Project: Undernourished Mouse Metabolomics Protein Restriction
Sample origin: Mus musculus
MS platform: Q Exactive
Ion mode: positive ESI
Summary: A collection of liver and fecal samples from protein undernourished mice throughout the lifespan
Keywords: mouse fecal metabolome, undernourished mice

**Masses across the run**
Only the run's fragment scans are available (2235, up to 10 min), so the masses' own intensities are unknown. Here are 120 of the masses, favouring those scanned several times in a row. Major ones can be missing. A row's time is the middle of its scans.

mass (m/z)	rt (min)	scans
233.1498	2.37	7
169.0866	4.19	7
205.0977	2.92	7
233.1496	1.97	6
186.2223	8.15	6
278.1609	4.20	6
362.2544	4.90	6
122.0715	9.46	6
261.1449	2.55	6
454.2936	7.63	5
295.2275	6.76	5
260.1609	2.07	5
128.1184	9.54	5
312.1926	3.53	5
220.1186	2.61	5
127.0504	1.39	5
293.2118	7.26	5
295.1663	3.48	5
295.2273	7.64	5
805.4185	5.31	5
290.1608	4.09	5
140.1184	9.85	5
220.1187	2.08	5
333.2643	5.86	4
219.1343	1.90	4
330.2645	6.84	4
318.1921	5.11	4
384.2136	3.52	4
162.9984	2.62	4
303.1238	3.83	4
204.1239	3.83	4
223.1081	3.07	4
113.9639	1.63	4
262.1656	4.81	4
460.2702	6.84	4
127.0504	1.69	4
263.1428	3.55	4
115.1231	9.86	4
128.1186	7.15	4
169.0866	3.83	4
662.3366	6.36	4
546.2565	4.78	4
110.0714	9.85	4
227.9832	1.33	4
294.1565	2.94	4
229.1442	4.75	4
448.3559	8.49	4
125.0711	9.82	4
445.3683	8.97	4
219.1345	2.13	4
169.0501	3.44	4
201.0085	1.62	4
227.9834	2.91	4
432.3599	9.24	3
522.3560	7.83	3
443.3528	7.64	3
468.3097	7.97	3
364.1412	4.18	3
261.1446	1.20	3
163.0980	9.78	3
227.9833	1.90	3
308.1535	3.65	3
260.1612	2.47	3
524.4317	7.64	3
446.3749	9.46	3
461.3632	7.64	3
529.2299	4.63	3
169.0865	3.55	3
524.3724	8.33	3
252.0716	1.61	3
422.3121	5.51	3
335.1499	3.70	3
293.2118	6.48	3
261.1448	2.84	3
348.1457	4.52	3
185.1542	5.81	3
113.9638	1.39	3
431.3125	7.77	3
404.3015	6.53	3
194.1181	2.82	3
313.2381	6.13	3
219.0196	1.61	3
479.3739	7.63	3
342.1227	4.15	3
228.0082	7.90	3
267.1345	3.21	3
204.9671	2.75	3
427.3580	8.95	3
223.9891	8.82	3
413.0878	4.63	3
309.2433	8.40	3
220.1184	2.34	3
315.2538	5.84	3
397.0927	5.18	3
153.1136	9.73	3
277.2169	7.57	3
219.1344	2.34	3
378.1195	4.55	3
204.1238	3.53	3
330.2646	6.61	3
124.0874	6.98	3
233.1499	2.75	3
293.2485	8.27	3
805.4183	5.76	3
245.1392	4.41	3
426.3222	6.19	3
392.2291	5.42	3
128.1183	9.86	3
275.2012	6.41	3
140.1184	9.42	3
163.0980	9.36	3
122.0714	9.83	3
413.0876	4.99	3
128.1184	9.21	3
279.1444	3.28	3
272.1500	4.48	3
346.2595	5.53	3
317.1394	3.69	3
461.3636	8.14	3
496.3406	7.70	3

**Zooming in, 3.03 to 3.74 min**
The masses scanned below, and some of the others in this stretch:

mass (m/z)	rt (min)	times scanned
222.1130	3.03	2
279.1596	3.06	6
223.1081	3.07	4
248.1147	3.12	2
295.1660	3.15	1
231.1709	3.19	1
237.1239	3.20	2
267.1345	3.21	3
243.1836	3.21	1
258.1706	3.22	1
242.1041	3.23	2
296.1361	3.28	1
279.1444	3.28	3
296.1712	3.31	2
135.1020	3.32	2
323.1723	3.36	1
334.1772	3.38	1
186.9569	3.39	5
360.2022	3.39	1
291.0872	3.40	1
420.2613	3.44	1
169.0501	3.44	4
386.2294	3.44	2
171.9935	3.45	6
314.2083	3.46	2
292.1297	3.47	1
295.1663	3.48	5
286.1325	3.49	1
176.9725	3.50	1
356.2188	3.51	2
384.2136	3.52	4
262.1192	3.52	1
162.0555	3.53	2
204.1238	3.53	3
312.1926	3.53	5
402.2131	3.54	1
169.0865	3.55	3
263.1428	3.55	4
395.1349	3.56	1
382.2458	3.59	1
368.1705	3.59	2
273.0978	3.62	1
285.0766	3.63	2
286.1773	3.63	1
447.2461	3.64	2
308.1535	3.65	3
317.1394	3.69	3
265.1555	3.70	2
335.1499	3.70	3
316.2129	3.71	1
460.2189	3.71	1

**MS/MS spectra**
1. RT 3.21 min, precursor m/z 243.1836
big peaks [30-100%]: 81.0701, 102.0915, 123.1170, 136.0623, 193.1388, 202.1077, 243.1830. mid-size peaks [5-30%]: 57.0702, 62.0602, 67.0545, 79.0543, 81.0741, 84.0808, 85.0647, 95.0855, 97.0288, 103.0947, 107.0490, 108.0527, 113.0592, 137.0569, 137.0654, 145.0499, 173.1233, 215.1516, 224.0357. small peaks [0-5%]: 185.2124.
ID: Fragments with one fitting formula: 123.1170 C9H15+, 102.0915 C5H12NO+, 95.0855 C7H11+, 84.0808 C5H10N+, 81.0701 C6H9+, 79.0543 C6H7+, 67.0545 C5H7+, 62.0602 C2H8NO+, 57.0702 C4H9+. Often a marker: 84.0808 (lysine or pipecolate immonium); isomers are possible. No formula scored well. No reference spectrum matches.

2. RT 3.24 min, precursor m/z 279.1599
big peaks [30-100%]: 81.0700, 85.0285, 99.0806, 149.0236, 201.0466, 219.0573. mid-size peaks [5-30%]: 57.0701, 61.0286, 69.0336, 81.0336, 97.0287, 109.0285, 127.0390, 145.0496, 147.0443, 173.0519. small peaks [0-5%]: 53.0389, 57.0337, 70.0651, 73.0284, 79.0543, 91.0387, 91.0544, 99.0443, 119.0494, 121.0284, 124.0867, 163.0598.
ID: Fragments with one fitting formula: 127.0390 C6H7O3+, 109.0285 C6H5O2+, 99.0806 C6H11O+, 97.0287 C5H5O2+, 85.0285 C4H5O2+, 81.0700 C6H9+, 81.0336 C5H5O+, 69.0336 C4H5O+, 61.0286 C2H5O2+, 57.0701 C4H9+. Formula candidates: C16H23O4+ 0.45. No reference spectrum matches.

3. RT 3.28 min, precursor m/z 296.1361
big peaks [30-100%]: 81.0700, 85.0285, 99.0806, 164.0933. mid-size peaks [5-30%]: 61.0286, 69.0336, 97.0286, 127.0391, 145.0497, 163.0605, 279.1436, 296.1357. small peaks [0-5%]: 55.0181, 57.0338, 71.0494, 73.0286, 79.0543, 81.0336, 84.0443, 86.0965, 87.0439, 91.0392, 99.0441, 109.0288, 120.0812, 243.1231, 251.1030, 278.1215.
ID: Mass differences fit C5H8O4 to 164.0933. Formula candidates: C12H18N5O4+ 0.78. Top candidate: [M+H]+ of C12H17N5O4. Under C12H18N5O4+: fragments: 164.0933 C7H10N5+, 145.0497 C6H9O4+, 127.0391 C6H7O3+, 109.0288 C6H5O2+, 99.0806 C6H11O+, 97.0286 C5H5O2+, 85.0285 C4H5O2+, 81.0700 C6H9+, 69.0336 C4H5O+, 61.0286 C2H5O2+, 57.0338 C3H5O+. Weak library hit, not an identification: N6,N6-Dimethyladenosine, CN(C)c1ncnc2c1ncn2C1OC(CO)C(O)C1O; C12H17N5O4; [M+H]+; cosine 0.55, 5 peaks.

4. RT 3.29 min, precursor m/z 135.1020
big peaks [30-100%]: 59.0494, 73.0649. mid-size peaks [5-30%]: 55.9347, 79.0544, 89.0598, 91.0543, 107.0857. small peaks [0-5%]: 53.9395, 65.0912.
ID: [M+H]+ of C6H14O3, probably 2-(2-Ethoxyethoxy)ethanol, CCOCCOCCO. Confidence 0.78. Class: Organooxygen compounds.
Structure candidates for C6H14O3 [M+H]+, most likely first: 2-(2-Ethoxyethoxy)ethanol, CCOCCOCCO: 0.78; none of these: 0.22
Annotated peaks: 89.0598 = C4H9O2+ (loss of C2H6O); 73.0649 = C4H9O+ from *CCOCC; 59.0494 = C3H7O+ (loss of C3H8O2)

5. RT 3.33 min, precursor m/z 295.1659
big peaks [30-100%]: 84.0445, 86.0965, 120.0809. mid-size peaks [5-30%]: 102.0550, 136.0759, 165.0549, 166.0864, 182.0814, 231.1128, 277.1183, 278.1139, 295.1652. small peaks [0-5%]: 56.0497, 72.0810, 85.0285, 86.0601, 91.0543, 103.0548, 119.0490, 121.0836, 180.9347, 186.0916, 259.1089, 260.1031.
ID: Tentatively H-Leu-Tyr-OH, CC(C)CC(N)C(=O)NC(Cc1ccc(O)cc1)C(=O)O or a related isomer (C15H22N2O4, [M+H]+). Confidence 0.55. Class: Carboxylic acids and derivatives.
Annotated peaks: 295.1652 = C15H23N2O4+ precursor; 231.1128 = C13H15N2O2+; 182.0814 = C9H12NO3+; 166.0864 = C9H12NO2+; 165.0549 = C9H9O3+; 136.0759 = C8H10NO+; 120.0809 = C8H10N+; 102.0550 = C4H8NO2+; 86.0965 = C5H12N+; 84.0445 = C4H6NO+

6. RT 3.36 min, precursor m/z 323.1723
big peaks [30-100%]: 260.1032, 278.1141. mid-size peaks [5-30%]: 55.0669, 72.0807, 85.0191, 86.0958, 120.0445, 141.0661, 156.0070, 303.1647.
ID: Mass differences fit C2H7N to 278.1141. Formula candidates: C15H23N4O4+ 0.63. Top candidate: [M+H]+ of C15H22N4O4. Under C15H23N4O4+: assigned product ions: 278.1141 C13H16N3O4+, 260.1032 C13H14N3O3+, 141.0661 C6H9N2O2+, 120.0445 C7H6NO+, 86.0958 C5H12N+, 72.0807 C4H10N+. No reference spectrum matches.

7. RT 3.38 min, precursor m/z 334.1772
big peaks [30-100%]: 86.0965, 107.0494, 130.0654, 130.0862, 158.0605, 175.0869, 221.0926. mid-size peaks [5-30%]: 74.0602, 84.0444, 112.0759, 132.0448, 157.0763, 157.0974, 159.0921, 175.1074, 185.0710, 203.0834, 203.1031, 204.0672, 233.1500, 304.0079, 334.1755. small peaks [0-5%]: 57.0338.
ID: Likely formula C17H23N3O4 ([M+H]+, ion C17H24N3O4+). Confidence 0.77.
Structure candidates for C17H23N3O4 [M+H]+, most likely first: CC(C)CC(NC(=O)C(N)CC1C(=O)Nc2ccccc21)C(=O)O: 0.14; CC(C)CC(N)C(=O)NC(CC1C(=O)Nc2ccccc21)C(=O)O (in silico): 0.07; none of these: 0.79
Annotated peaks: 334.1755 = C17H24N3O4+ precursor; 221.0926 = C11H13N2O3+; 203.1031 = C8H15N2O4+; 185.0710 = C11H9N2O+; 175.1074 = C7H15N2O3+; 175.0869 = C10H11N2O+; 159.0921 = C10H11N2+; 158.0605 = C10H8NO+; 157.0974 = C7H13N2O2+; 157.0763 = C10H9N2+; 132.0448 = C8H6NO+; 130.0862 = C6H12NO2+; 130.0654 = C9H8N+; 112.0759 = C6H10NO+; 107.0494 = C7H7O+; 86.0965 = C5H12N+; 84.0444 = C4H6NO+; 74.0602 = C3H8NO+; 57.0338 = C3H5O+

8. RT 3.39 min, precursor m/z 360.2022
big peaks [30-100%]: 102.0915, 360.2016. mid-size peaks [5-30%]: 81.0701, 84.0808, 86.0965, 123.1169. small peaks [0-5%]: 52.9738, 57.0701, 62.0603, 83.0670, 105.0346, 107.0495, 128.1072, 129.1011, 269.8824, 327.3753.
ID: Likely formula C17H29NO7 ([M+H]+, ion C17H30NO7+). Confidence 0.90.
Structure candidates for C17H29NO7 [M+H]+, most likely first: CC1(C)CC(OC(=O)CC(CC(=O)O)C(=O)O)CC(C)(C)N1CCO (in silico): 0.13; none of these: 0.87
Annotated peaks: 360.2016 = C17H30NO7+ precursor; 128.1072 = C7H14NO+; 123.1169 = C9H15+; 107.0495 = C7H7O+; 102.0915 = C5H12NO+; 86.0965 = C5H12N+; 84.0808 = C5H10N+; 81.0701 = C6H9+; 62.0603 = C2H8NO+

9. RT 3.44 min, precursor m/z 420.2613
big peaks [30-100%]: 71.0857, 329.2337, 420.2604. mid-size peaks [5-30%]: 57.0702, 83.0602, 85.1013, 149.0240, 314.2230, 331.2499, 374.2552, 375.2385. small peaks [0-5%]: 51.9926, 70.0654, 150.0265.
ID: Tentative composition C21H34N5O4+. Confidence 0.50.
Annotated peaks: 420.2604 = C21H34N5O4+ precursor; 375.2385 = C20H31N4O3+ (loss of CH3NO); 374.2552 = C20H32N5O2+ (loss of CH2O2); 331.2499 = C19H31N4O+ (loss of C2H3NO3); 329.2337 = C19H29N4O+ (loss of C2H5NO3); 314.2230 = C19H28N3O+; 149.0240 = C8H5O3+; 85.1013 = C6H13+; 83.0602 = C4H7N2+; 71.0857 = C5H11+; 70.0654 = C4H8N+; 57.0702 = C4H9+

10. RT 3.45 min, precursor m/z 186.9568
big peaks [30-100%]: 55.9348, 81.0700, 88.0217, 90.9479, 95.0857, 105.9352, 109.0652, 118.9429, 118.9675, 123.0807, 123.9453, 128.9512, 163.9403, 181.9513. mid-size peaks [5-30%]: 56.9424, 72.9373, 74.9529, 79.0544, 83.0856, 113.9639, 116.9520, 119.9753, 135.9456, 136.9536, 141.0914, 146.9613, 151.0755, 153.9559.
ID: Reads as inorganic or metal-containing ion. Confidence 0.80.

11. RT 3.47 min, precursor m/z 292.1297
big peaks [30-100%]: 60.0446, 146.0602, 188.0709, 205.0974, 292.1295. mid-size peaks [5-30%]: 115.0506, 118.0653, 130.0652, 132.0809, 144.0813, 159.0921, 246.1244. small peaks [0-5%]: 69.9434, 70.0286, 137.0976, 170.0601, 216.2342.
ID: [M+H]+ of C14H17N3O4; probably NC(CO)C(=O)NC(Cc1c[nH]c2ccccc12)C(=O)O or a near isomer. Confidence 0.74. Class: Carboxylic acids and derivatives.
Annotated peaks: 292.1295 = C14H18N3O4+ precursor; 246.1244 = C13H16N3O2+ (loss of CH2O2); 205.0974 = C11H13N2O2+ (loss of C3H5NO2); 188.0709 = C11H10NO2+; 170.0601 = C11H8NO+; 159.0921 = C10H11N2+; 146.0602 = C9H8NO+; 144.0813 = C10H10N+; 132.0809 = C9H10N+; 130.0652 = C9H8N+; 118.0653 = C8H8N+; 115.0506 = C4H7N2O2+; 70.0286 = C3H4NO+; 60.0446 = C2H6NO+

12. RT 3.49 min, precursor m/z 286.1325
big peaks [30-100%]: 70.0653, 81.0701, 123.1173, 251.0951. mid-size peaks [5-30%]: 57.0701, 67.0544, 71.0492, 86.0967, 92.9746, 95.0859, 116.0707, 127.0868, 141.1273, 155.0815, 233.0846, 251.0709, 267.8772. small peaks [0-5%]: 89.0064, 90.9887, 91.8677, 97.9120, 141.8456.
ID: Tentative composition C10H24NO6S+. Confidence 0.70.
Annotated peaks: 251.0951 = C10H19O5S+ (loss of H2O + NH3); 233.0846 = C10H17O4S+ (loss of 2 H2O + NH3); 141.1273 = C9H17O+; 123.1173 = C9H15+; 95.0859 = C7H11+; 89.0064 = C3H5OS+; 81.0701 = C6H9+; 71.0492 = C4H7O+; 67.0544 = C5H7+; 57.0701 = C4H9+

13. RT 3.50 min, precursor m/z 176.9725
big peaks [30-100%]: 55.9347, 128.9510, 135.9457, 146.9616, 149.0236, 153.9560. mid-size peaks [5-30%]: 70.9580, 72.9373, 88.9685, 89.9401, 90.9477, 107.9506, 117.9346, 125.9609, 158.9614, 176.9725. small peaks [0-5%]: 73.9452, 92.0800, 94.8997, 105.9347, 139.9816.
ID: Reads as inorganic or metal-containing ion. Confidence 0.80.

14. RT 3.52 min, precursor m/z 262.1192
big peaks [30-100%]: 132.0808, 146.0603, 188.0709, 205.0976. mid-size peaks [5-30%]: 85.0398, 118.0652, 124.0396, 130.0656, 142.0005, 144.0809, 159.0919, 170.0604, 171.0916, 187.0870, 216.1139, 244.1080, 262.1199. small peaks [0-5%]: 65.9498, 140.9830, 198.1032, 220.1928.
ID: Tentatively Glycyl-tryptophan, NCC(=O)NC(Cc1c[nH]c2ccccc12)C(=O)O or a related isomer (C13H15N3O3, [M+H]+). Confidence 0.68. Class: Carboxylic acids and derivatives.
Annotated peaks: 262.1199 = C13H16N3O3+ precursor; 244.1080 = C13H14N3O2+ (loss of H2O); 216.1139 = C12H14N3O+ (loss of CH2O2); 205.0976 = C11H13N2O2+ (loss of C2H3NO); 198.1032 = C12H12N3+ (loss of CH2O2 + H2O); 188.0709 = C11H10NO2+ (loss of C2H6N2O); 187.0870 = C11H11N2O+ (loss of C2H5NO2); 171.0916 = C11H11N2+ (loss of C2H5NO3); 170.0604 = C11H8NO+ (loss of C2H8N2O2); 159.0919 = C10H11N2+; 146.0603 = C9H8NO+; 144.0809 = C10H10N+; 132.0808 = C9H10N+; 130.0656 = C9H8N+; 124.0396 = C6H6NO2+; 118.0652 = C8H8N+; 85.0398 = C3H5N2O+

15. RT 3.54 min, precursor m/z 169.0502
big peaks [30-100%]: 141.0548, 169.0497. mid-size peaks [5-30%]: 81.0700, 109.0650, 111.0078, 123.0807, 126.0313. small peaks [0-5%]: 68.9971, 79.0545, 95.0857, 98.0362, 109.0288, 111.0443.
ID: [M+H]+ of C8H8O4; best candidate, uncertain: 2,6-Dimethoxyquinone, COC1=CC(=O)C=C(OC)C1=O. Confidence 0.69. Class: Organooxygen compounds.
Structure candidates for C8H8O4 [M+H]+, most likely first: 2,6-Dimethoxyquinone, COC1=CC(=O)C=C(OC)C1=O: 0.69; 2,5-Dimethoxy-1,4-benzoquinone, COC1=CC(=O)C(OC)=CC1=O: 0.08; 4,5-dimethoxycyclohexa-3,5-diene-1,2-dione, COC1=CC(=O)C(=O)C=C1OC: 0.07; 3,5-dimethoxycyclohexa-3,5-diene-1,2-dione, COC1=CC(=O)C(=O)C(OC)=C1: 0.03; none of these: 0.13
Annotated peaks: 169.0497 = C8H9O4+ precursor; 141.0548 = C7H9O3+ (loss of CO); 126.0313 = C6H6O3+•; 111.0078 = C5H3O3+ (loss of C3H6O); 81.0700 = C6H9+ (loss of C2O4)

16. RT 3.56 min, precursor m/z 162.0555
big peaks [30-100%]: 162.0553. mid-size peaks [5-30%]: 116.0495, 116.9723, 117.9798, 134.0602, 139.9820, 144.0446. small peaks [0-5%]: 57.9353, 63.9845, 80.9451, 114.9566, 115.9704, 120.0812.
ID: Likely formula C9H7NO2 ([M+H]+, ion C9H8NO2+). This scan alone may not settle the call. Confidence 0.92.
Annotated peaks: 162.0553 = C9H8NO2+ precursor; 144.0446 = C9H6NO+ (loss of H2O); 134.0602 = C8H8NO+ (loss of CO); 116.0495 = C8H6N+ (loss of CH2O2)

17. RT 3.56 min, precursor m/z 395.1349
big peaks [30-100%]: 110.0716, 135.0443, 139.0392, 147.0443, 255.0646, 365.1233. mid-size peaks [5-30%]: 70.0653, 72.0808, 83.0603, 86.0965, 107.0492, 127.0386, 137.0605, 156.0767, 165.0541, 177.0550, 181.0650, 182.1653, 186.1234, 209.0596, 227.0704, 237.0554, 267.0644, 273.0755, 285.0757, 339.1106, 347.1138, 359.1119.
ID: Mass differences fit CH2O to 365.1233. Fragments with one fitting formula: 156.0767 C6H10N3O2+, 139.0392 C7H7O3+, 137.0605 C8H9O2+, 110.0716 C5H8N3+, 107.0492 C7H7O+, 86.0965 C5H12N+, 83.0603 C4H7N2+, 72.0808 C4H10N+, 70.0653 C4H8N+. Often a marker: 110.0716 (histidine immonium), 86.0965 (leucine or isoleucine immonium); isomers are possible. No formula scored well. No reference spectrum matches.

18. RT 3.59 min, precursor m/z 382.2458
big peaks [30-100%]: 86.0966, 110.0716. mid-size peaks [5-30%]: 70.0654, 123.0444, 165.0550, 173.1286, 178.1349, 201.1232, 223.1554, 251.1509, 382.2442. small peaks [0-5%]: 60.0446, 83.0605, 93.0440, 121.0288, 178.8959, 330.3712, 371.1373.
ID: Tentatively CCC(C)C(NC(=O)C(NC(=O)C(N)Cc1cnc[nH]1)C(C)CC)C(=O)O or a related isomer (C18H31N5O4, [M+H]+). Confidence 0.52. Class: Polypeptides.
Structure candidates for C18H31N5O4 [M+H]+, most likely first: CCC(C)C(NC(=O)C(NC(=O)C(N)Cc1cnc[nH]1)C(C)CC)C(=O)O: 0.06; CC(C)CC(NC(=O)C(CC(C)C)NC(=O)C(N)Cc1cnc[nH]1)C(=O)O: 0.05; CCC(C)C(NC(=O)C(CC(C)C)NC(=O)C(N)Cc1cnc[nH]1)C(=O)O: 0.04; CCC(C)C(NC(=O)C(N)Cc1cnc[nH]1)C(=O)NC(CC(C)C)C(=O)O: 0.04; none of these: 0.81
Annotated peaks: 382.2442 = C18H32N5O4+ precursor; 251.1509 = C12H19N4O2+; 223.1554 = C11H19N4O+; 201.1232 = C9H17N2O3+; 178.1349 = C10H16N3+; 173.1286 = C8H17N2O2+; 165.0550 = C9H9O3+; 123.0444 = C7H7O2+; 121.0288 = C7H5O2+; 110.0716 = C5H8N3+; 86.0966 = C5H12N+; 83.0605 = C4H7N2+; 70.0654 = C4H8N+; 60.0446 = C2H6NO+

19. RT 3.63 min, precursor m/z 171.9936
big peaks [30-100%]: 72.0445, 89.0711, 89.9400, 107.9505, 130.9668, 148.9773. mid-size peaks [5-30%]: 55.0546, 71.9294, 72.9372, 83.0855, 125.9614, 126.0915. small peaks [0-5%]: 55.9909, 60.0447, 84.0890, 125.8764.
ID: Reads as inorganic or metal-containing ion. Confidence 0.80.

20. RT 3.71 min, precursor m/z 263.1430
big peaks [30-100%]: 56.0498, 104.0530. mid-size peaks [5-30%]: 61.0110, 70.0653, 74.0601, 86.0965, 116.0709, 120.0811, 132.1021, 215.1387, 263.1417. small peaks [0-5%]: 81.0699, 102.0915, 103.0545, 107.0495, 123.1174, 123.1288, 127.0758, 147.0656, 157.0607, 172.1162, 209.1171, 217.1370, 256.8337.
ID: Likely formula C11H22N2O3S ([M+H]+, ion C11H23N2O3S+). Confidence 0.97. Class: Carboxylic acids and derivatives.
Annotated peaks: 263.1417 = C11H23N2O3S+ precursor; 215.1387 = C10H19N2O3+ (loss of CH4S); 132.1021 = C6H14NO2+; 120.0811 = C8H10N+; 116.0709 = C5H10NO2+; 104.0530 = C4H10NS+; 86.0965 = C5H12N+; 74.0601 = C3H8NO+; 70.0653 = C4H8N+; 61.0110 = C2H5S+; 56.0498 = C3H6N+

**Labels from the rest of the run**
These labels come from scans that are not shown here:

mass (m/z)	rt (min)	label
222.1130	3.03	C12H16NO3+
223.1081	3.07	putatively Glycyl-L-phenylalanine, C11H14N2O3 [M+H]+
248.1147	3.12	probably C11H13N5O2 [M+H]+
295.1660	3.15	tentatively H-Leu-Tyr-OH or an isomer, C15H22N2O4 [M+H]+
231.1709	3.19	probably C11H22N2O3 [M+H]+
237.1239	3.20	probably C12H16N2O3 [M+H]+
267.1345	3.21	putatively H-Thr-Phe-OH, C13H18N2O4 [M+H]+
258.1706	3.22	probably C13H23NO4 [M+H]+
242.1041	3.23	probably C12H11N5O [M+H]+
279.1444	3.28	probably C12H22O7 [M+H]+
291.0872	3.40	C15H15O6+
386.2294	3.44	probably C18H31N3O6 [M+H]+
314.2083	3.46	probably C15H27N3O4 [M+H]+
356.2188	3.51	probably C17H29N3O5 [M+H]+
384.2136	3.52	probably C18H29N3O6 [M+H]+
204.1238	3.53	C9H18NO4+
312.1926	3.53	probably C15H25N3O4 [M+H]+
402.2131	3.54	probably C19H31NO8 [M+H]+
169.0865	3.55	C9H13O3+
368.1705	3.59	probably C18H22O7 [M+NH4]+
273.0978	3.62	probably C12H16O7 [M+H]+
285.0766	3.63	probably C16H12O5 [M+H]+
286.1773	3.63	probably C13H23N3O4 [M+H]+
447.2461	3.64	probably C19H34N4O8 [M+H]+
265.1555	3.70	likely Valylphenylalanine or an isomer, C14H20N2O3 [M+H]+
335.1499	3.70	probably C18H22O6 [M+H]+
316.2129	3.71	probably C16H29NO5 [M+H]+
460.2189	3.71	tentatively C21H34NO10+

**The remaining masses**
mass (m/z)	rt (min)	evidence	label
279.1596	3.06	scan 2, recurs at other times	unknown (perhaps background, or a peak's tail)
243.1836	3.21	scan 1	unknown
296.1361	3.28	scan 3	unknown
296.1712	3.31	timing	probably [M+NH4]+ of the molecule that gives 279.1444 (C12H22O7)
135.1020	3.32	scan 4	likely 2-(2-Ethoxyethoxy)ethanol, C6H14O3 [M+H]+, usually a lab contaminant
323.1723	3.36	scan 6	unknown
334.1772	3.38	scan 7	probably C17H23N3O4 [M+H]+
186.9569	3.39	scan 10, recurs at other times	probably an inorganic or metal-containing ion (perhaps background, or a peak's tail)
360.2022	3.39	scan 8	probably C17H29NO7 [M+H]+
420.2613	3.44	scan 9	tentatively C21H34N5O4+
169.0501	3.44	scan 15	tentatively 2,6-Dimethoxyquinone, C8H8O4 [M+H]+
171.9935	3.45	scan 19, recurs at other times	probably an inorganic or metal-containing ion (perhaps background, or a peak's tail)
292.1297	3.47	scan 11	likely NC(CO)C(=O)NC(Cc1c[nH]c2ccccc12)C(=O)O or an isomer, C14H17N3O4 [M+H]+
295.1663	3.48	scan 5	tentatively H-Leu-Tyr-OH or an isomer, C15H22N2O4 [M+H]+
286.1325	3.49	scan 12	tentatively C10H24NO6S+
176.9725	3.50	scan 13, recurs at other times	probably an inorganic or metal-containing ion (perhaps background, or a peak's tail)
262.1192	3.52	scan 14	tentatively Glycyl-tryptophan or an isomer, C13H15N3O3 [M+H]+
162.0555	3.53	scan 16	probably C9H7NO2 [M+H]+
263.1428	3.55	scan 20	probably C11H22N2O3S [M+H]+
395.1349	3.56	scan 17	unknown
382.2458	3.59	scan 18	tentatively CCC(C)C(NC(=O)C(NC(=O)C(N)Cc1cnc[nH]1)C(C)CC)C(=O)O or an isomer, C18H31N5O4 [M+H]+
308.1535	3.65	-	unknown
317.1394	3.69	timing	probably [M+H-H2O]+ of the molecule that gives 335.1499 (C18H22O6)

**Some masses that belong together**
- At 3.28 min, 2 masses probably come from one molecule, C12H22O7: 279.1444 [M+H]+ and 296.1712 [M+NH4]+.
- At 3.70 min, 2 masses probably come from one molecule, C18H22O6: 335.1499 [M+H]+ and 317.1394 [M+H-H2O]+.